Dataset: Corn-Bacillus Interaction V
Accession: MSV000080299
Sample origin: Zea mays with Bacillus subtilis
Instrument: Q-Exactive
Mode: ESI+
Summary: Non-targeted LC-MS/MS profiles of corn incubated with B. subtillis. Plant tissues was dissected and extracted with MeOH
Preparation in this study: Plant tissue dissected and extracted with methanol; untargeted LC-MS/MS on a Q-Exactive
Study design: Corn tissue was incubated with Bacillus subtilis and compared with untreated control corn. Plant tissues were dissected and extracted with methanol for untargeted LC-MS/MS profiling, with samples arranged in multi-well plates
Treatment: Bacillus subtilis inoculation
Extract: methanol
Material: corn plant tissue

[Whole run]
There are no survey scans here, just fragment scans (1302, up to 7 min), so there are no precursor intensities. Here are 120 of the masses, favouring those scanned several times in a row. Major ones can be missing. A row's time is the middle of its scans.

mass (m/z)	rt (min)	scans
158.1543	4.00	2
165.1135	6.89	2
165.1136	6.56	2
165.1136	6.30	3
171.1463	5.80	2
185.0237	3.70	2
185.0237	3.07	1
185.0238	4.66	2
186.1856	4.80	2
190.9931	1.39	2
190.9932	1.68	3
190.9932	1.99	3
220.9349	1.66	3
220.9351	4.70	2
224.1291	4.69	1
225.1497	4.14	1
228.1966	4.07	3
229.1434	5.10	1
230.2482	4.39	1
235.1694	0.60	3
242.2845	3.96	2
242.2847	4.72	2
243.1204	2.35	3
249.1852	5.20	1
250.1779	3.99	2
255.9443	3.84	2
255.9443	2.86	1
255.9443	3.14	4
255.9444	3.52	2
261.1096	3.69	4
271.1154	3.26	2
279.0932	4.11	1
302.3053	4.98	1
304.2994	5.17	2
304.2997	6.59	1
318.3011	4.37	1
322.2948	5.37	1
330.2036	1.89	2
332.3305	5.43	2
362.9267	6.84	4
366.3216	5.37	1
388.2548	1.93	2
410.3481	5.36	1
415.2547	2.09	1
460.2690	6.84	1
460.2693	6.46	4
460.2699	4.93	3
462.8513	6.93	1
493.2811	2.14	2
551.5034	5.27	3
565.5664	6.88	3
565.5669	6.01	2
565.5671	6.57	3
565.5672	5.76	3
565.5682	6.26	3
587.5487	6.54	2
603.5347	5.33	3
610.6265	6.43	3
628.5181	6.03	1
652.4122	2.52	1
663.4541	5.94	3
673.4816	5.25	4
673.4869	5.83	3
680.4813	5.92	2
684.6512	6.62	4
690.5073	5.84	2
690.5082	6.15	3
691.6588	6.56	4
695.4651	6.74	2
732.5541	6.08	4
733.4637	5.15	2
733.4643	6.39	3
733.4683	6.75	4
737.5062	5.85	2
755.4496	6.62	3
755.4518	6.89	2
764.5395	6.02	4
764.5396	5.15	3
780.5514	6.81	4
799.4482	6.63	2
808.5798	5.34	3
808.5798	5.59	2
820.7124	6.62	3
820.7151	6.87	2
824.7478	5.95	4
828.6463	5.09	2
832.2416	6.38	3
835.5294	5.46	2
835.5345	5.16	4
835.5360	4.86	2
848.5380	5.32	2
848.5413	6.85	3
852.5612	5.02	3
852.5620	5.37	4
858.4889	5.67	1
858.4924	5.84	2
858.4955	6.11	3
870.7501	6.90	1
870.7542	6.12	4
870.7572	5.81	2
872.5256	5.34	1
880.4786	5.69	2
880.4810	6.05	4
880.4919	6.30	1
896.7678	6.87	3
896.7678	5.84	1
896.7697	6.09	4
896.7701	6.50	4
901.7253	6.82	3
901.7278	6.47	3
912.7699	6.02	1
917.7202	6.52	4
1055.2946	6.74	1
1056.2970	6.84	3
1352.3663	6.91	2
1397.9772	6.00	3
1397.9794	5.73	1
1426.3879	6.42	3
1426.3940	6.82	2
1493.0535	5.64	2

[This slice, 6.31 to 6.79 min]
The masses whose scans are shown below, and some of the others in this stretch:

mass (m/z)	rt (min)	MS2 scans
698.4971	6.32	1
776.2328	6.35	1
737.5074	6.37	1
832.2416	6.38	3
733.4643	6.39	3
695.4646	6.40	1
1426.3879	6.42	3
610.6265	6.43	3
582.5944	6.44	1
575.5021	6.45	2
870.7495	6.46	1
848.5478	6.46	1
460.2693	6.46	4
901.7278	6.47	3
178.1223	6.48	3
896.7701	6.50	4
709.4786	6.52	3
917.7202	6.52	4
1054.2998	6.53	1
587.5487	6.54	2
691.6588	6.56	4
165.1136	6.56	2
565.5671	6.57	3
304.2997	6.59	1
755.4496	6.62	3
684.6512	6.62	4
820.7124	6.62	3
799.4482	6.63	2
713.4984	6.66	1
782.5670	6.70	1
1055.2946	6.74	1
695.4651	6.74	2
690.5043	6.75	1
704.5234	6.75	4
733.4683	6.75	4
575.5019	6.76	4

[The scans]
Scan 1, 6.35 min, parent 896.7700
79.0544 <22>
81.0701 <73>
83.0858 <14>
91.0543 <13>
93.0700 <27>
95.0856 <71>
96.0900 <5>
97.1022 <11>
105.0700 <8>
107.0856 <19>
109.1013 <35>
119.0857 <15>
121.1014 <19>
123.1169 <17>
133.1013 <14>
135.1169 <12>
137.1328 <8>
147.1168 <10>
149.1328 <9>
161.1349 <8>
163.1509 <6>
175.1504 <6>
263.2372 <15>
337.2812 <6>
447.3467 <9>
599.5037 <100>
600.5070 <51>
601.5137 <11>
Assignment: triacylglycerol; TG 54:6; C57H98O6; [M+NH4]+. Only the total of carbons and double bonds is known.

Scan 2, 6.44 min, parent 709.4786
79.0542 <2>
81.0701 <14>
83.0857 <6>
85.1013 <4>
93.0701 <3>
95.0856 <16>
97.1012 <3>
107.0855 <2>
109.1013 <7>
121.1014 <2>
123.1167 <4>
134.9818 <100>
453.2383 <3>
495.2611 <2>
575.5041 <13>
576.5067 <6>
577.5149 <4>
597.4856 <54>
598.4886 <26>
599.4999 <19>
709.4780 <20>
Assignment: C38H71NaO8P+; most likely C38H71O8P as [M+Na]+. No structure assigned. (p = 0.98). Class: Glycerophospholipids.
Candidates for C38H71O8P [M+Na]+, with the chance of each: CCCCCC=CCC=CCCCCCCCC(=O)OC(COC(=O)CCCCCCCCCCCCCCC)COP(=O)(O)OC 0.21; CCCC=CCC=CCCCCCCCC(=O)OC(COC(=O)CCCCCCCCCCCCCCCCC)COP(=O)(O)OC 0.04; CCCCCC=CCC=CCCCCCCCCCC(=O)OC(COC(=O)CCCCCCCCCCCCC)COP(=O)(O)OC 0.03; CCCCCCC=CCC=CCCCCCCCC(=O)OC(COC(=O)CCCCCCCCCCCCCC)COP(=O)(O)OC 0.03; none of these 0.69

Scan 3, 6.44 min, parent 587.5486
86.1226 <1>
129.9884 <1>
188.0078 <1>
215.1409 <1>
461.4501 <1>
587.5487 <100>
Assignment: Ion formula probably C36H72N2NaO2+. This ion alone may not settle the call.

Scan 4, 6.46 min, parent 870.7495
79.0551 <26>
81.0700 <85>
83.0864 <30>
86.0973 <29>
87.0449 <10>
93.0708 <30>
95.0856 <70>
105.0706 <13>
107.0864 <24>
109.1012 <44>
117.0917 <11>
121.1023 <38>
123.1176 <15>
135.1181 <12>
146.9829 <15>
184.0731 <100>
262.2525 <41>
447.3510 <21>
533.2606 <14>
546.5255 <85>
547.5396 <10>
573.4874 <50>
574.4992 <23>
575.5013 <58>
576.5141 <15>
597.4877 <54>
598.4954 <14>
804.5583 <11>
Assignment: Small ions: 121.1023 C9H13+, 109.1012 C8H13+, 95.0856 C7H11+, 93.0708 C7H9+, 81.0700 C6H9+. No confident formula. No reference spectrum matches.

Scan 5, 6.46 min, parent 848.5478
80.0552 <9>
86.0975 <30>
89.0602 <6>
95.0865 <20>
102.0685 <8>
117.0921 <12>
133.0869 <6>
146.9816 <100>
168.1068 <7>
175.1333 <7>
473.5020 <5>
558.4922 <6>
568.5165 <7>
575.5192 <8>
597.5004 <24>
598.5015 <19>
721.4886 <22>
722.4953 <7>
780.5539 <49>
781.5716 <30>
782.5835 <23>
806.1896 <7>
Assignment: Small ions: 133.0869 C6H13O3+, 117.0921 C6H13O2+, 95.0865 C7H11+, 89.0602 C4H9O2+, 86.0975 C5H12N+. Often a marker: 86.0975 (leucine or isoleucine immonium); isomers are possible. No confident formula. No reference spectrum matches.

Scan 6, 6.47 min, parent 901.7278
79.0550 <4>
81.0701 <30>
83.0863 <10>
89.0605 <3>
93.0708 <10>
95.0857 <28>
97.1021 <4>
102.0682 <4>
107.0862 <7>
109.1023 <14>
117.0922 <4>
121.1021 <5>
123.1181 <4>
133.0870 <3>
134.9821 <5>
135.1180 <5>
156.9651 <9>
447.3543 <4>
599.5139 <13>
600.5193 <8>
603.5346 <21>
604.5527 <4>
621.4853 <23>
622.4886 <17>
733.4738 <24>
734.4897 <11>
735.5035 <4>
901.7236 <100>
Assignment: Elutes with scan 1, and the two masses fit one molecule, C57H98O6, as [M+NH4]+ there and [M+Na]+ here. The ion is then C57H98NaO6+.

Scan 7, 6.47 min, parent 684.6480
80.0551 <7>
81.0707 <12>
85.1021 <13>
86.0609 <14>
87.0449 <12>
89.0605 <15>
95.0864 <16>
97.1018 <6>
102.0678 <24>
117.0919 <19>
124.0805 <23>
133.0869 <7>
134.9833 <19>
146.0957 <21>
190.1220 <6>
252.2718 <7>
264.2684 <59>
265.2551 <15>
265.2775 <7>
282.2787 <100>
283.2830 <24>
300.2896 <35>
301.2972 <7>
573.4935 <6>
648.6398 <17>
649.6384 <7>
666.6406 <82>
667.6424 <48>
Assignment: Mass differences fit H2O to 666.6406. C42H86NO5+; most likely C42H85NO5 as [M+H]+. No structure assigned. (p = 0.96)

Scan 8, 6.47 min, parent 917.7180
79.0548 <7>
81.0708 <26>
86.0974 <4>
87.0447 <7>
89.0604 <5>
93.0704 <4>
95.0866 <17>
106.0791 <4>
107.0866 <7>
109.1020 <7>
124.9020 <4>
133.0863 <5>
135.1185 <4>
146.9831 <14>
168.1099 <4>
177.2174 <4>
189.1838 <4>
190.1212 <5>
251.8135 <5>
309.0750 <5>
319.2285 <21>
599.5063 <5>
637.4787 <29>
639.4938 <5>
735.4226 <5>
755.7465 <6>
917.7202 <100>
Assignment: Small ions: 109.1020 C8H13+, 107.0866 C8H11+, 95.0866 C7H11+, 81.0708 C6H9+, 79.0548 C6H7+. No confident formula. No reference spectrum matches.

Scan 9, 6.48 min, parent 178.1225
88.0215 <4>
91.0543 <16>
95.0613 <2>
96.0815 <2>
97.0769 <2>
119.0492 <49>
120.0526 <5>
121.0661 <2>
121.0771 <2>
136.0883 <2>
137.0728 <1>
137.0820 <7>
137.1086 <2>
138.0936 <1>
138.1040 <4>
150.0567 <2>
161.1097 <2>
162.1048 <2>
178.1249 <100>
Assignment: Mass differences fit C3H9N to 119.0492. Small ions: 91.0543 C7H7+. Often a marker: 91.0543 (benzyl or tropylium); isomers are possible. Formula candidates: C11H16NO+ 0.43. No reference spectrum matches.

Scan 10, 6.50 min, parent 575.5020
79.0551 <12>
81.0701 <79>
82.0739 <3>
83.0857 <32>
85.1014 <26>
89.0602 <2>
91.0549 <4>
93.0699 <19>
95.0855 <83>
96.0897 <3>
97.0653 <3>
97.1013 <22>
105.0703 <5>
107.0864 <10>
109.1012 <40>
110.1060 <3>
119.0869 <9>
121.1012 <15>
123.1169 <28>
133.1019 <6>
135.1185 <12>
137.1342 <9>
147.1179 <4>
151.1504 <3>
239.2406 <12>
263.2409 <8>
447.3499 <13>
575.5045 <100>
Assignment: Small ions: 123.1169 C9H15+, 109.1012 C8H13+, 95.0855 C7H11+, 83.0857 C6H11+, 81.0701 C6H9+. Formula candidates: C37H67O4+ 0.51. The first would be C37H66O4 as [M+H]+. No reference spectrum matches.

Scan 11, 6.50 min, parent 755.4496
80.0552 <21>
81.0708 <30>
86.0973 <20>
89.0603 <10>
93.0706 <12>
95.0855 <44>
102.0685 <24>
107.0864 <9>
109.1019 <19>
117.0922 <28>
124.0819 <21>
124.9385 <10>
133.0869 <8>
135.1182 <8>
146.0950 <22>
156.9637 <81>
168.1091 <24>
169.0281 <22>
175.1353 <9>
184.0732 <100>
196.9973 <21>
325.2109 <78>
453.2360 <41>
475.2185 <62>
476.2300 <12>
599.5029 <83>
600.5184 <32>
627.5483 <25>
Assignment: Small ions: 117.0922 C6H13O2+, 109.1019 C8H13+, 95.0855 C7H11+, 86.0973 C5H12N+, 81.0708 C6H9+. No confident formula. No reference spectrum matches.

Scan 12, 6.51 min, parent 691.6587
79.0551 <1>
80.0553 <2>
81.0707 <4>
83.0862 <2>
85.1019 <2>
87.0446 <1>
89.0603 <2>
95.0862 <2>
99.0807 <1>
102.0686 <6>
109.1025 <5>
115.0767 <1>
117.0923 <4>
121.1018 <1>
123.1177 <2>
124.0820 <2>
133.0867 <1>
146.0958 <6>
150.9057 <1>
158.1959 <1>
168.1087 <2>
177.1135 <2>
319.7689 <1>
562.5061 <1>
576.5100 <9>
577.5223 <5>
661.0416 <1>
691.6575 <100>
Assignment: Small ions: 95.0862 C7H11+, 89.0603 C4H9O2+, 85.1019 C6H13+, 83.0862 C6H11+, 81.0707 C6H9+. Often a marker: 89.0603 (polyethylene glycol unit); isomers are possible. No confident formula. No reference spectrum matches.

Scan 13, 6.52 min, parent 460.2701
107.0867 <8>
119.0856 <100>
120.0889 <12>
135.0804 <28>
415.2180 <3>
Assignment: Small ions: 119.0856 C9H11+. No confident formula. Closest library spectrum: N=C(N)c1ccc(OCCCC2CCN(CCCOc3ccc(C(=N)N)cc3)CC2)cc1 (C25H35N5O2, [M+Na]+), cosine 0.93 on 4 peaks; too weak to name it.

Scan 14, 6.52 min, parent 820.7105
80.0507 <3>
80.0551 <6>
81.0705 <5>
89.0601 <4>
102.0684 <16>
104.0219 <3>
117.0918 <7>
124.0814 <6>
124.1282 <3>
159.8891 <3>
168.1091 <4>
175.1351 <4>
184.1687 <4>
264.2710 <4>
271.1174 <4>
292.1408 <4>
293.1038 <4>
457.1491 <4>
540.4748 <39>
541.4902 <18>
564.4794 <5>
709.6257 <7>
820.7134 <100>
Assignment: Small ions: 117.0918 C6H13O2+, 89.0601 C4H9O2+, 81.0705 C6H9+. No confident formula. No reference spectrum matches.

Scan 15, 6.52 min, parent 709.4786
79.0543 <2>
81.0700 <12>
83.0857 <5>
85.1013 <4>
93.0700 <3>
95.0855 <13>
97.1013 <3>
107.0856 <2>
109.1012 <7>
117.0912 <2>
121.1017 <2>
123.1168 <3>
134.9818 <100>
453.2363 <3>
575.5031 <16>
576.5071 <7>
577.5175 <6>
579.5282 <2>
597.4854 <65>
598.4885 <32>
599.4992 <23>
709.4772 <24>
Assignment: C38H71NaO8P+; most likely C38H71O8P as [M+Na]+. No structure assigned. (p = 0.98).
Candidates for C38H71O8P [M+Na]+, with the chance of each: CCCCCC=CCC=CCCCCCCCC(=O)OC(COC(=O)CCCCCCCCCCCCCCC)COP(=O)(O)OC 0.21; CCCC=CCC=CCCCCCCCC(=O)OC(COC(=O)CCCCCCCCCCCCCCCCC)COP(=O)(O)OC 0.04; CCCCCC=CCC=CCCCCCCCCCC(=O)OC(COC(=O)CCCCCCCCCCCCC)COP(=O)(O)OC 0.03; CCCCCCC=CCC=CCCCCCCCC(=O)OC(COC(=O)CCCCCCCCCCCCCC)COP(=O)(O)OC 0.03; none of these 0.69

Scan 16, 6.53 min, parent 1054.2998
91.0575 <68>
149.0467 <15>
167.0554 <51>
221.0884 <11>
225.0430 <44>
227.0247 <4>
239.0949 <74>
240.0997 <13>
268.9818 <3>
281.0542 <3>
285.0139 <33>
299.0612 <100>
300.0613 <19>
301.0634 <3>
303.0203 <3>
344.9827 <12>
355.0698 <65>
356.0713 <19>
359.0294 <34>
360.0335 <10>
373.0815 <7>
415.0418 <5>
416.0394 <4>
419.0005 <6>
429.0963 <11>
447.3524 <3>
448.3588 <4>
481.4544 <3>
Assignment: Reads as siloxane background ion. (p = 0.95)

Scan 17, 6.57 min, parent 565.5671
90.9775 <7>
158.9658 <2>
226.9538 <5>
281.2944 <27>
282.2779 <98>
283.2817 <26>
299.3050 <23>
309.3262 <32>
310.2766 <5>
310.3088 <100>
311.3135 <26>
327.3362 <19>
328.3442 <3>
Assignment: [M+H]+ of C36H72N2O2; probably N-[2-(hexadecanoylamino)ethyl]octadecanamide, CCCCCCCCCCCCCCCCCC(=O)NCCNC(=O)CCCCCCCCCCCCCCC or a near isomer. (p = 0.73)

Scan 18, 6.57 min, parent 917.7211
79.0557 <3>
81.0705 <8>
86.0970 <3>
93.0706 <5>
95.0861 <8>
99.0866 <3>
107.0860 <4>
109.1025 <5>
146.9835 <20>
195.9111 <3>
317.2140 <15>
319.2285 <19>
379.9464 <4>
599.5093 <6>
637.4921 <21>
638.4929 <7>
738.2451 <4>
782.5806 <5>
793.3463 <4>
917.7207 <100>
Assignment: Small ions: 107.0860 C8H11+, 95.0861 C7H11+, 93.0706 C7H9+, 86.0970 C5H12N+, 81.0705 C6H9+. Often a marker: 86.0970 (leucine or isoleucine immonium); isomers are possible. No confident formula. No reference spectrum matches.

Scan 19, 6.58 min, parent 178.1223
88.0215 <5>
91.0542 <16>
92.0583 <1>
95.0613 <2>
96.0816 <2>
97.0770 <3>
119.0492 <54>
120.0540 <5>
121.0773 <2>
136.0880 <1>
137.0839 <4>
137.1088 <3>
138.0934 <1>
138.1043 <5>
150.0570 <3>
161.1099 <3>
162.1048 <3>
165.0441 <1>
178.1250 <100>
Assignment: Mass differences fit C3H9N to 119.0492. Small ions: 91.0542 C7H7+. Often a marker: 91.0542 (benzyl or tropylium); isomers are possible. Formula candidates: C11H16NO+ 0.62. The first would be C11H15NO as [M+H]+. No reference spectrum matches.

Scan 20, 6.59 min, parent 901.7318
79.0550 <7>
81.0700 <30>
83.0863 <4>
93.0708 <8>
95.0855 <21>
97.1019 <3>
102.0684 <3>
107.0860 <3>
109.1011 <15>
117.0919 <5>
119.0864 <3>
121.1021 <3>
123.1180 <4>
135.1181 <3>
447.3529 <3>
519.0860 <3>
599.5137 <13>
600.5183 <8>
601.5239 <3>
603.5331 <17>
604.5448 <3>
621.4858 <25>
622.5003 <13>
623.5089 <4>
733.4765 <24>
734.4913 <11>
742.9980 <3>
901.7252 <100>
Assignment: This mass peaks at the same time as that of scan 1, and together they fit one molecule, C57H98O6, as [M+NH4]+ there and [M+Na]+ here. That would make the ion C57H98NaO6+.

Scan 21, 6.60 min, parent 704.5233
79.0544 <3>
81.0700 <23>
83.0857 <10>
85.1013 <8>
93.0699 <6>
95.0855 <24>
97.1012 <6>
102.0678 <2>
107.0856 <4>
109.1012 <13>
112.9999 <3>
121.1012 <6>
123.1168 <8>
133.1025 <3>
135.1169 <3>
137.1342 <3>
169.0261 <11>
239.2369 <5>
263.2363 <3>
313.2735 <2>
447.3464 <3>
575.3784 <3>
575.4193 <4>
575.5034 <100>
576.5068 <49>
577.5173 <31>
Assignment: C38H75NO8P+; most likely C38H71O8P as [M+NH4]+. No structure assigned. (p = 0.97)

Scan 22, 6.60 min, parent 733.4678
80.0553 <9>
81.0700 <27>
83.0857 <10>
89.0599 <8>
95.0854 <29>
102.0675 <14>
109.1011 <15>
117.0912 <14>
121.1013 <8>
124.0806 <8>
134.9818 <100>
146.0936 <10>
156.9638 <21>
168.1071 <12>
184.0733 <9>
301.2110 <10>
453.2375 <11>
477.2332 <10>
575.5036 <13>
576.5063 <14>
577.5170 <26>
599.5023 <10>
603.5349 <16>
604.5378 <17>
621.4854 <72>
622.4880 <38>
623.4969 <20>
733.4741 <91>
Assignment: Small ions: 109.1011 C8H13+, 95.0854 C7H11+, 89.0599 C4H9O2+, 83.0857 C6H11+, 81.0700 C6H9+. No confident formula. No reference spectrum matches.

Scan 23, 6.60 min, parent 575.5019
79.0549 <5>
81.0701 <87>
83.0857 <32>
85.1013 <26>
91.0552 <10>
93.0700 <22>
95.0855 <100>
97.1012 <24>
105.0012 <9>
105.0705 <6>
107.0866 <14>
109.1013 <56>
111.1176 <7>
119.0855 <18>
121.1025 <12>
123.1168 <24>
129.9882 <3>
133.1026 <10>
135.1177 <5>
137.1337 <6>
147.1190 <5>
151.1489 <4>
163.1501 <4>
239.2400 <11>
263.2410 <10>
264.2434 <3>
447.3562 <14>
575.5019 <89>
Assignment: Small ions: 109.1013 C8H13+, 95.0855 C7H11+, 85.1013 C6H13+, 83.0857 C6H11+, 81.0701 C6H9+. Formula candidates: C37H67O4+ 0.42. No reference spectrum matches.

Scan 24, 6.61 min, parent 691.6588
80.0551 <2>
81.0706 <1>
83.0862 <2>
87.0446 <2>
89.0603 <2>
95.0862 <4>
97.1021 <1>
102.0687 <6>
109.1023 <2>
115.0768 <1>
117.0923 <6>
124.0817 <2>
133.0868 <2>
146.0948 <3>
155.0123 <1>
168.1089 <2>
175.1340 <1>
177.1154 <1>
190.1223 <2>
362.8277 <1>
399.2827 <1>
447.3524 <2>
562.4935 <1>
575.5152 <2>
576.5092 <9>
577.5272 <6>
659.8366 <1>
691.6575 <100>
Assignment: Small ions: 133.0868 C6H13O3+, 95.0862 C7H11+, 89.0603 C4H9O2+, 87.0446 C4H7O2+, 83.0862 C6H11+. Often a marker: 133.0868 (polyethylene glycol unit), 89.0603 (polyethylene glycol unit); isomers are possible. No confident formula. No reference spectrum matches.

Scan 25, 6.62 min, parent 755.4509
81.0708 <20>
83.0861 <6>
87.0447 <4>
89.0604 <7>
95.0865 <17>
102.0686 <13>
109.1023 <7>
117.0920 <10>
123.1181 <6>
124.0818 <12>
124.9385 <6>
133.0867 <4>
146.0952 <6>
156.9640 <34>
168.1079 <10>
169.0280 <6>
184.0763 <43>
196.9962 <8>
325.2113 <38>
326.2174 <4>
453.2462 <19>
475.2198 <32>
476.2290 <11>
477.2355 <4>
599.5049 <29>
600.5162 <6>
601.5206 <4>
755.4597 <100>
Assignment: Small ions: 117.0920 C6H13O2+, 109.1023 C8H13+, 95.0865 C7H11+, 89.0604 C4H9O2+, 81.0708 C6H9+. Often a marker: 89.0604 (polyethylene glycol unit); isomers are possible. No confident formula. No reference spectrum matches.

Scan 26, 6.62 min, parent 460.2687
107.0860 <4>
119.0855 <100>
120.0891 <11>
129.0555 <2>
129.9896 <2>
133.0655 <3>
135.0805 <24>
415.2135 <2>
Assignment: Small ions: 119.0855 C9H11+. No confident formula. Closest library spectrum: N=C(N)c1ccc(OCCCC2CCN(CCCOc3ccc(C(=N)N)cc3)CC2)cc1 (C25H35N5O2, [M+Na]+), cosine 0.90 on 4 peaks; too weak to name it.

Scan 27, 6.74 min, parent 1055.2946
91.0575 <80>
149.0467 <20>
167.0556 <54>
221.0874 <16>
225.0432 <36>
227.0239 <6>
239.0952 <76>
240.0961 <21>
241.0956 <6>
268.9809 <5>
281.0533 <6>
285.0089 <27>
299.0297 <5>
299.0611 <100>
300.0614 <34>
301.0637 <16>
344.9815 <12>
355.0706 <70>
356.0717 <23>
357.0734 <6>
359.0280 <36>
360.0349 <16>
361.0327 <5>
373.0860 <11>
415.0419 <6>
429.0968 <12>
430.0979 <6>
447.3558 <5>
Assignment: Reads as siloxane background ion. (p = 0.95)

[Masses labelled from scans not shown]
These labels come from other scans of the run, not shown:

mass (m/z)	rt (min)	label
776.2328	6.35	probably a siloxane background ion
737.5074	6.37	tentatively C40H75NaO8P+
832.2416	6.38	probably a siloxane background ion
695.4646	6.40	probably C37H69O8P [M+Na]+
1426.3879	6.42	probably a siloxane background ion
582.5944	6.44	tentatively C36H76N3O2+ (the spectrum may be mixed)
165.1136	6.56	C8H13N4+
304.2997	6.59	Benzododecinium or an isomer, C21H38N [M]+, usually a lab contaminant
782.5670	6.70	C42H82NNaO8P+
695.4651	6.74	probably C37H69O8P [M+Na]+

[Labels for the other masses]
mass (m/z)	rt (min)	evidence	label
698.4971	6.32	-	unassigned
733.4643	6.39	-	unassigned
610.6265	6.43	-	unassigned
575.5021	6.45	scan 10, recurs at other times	unassigned (perhaps background, or a peak's tail)
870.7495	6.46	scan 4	unassigned
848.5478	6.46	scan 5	unassigned
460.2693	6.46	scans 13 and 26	unassigned
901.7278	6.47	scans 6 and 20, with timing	probably [M+Na]+ of the molecule that gives 896.7701 (TG 54:6)
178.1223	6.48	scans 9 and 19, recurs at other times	unassigned (perhaps background, or a peak's tail)
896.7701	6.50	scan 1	TG 54:6, C57H98O6 [M+NH4]+
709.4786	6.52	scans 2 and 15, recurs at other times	probably C38H71O8P [M+Na]+ (perhaps background, or a peak's tail)
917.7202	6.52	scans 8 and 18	unassigned
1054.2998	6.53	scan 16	probably a siloxane background ion
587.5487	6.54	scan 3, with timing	probably [M+Na]+ of the molecule that gives 565.5671 (likely N-[2-(hexadecanoylamino)ethyl]octadecanamide or an isomer), usually a lab contaminant
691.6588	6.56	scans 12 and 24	unassigned
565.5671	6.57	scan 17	likely N-[2-(hexadecanoylamino)ethyl]octadecanamide or an isomer, C36H72N2O2 [M+H]+, usually a lab contaminant
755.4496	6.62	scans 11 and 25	unassigned
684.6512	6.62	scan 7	probably C42H85NO5 [M+H]+
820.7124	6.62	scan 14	unassigned
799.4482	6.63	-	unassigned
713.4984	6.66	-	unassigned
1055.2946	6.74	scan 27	probably a siloxane background ion
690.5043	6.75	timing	probably [M+NH4]+ of the molecule that gives 695.4651 (C37H69O8P)
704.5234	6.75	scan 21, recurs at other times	probably C38H71O8P [M+NH4]+ (perhaps background, or a peak's tail)
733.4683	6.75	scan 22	unassigned
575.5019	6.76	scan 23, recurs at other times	unassigned (perhaps background, or a peak's tail)

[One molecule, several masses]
- At 6.50 min, 2 masses probably come from one molecule, TG 54:6 (C57H98O6): 896.7701 [M+NH4]+ and 901.7278 [M+Na]+.
- At 6.57 min, 2 masses probably come from one molecule, likely N-[2-(hexadecanoylamino)ethyl]octadecanamide or an isomer (C36H72N2O2), usually a lab contaminant: 565.5671 [M+H]+ and 587.5487 [M+Na]+.
- At 6.74 min, 2 masses probably come from one molecule, C37H69O8P: 695.4651 [M+Na]+ and 690.5043 [M+NH4]+.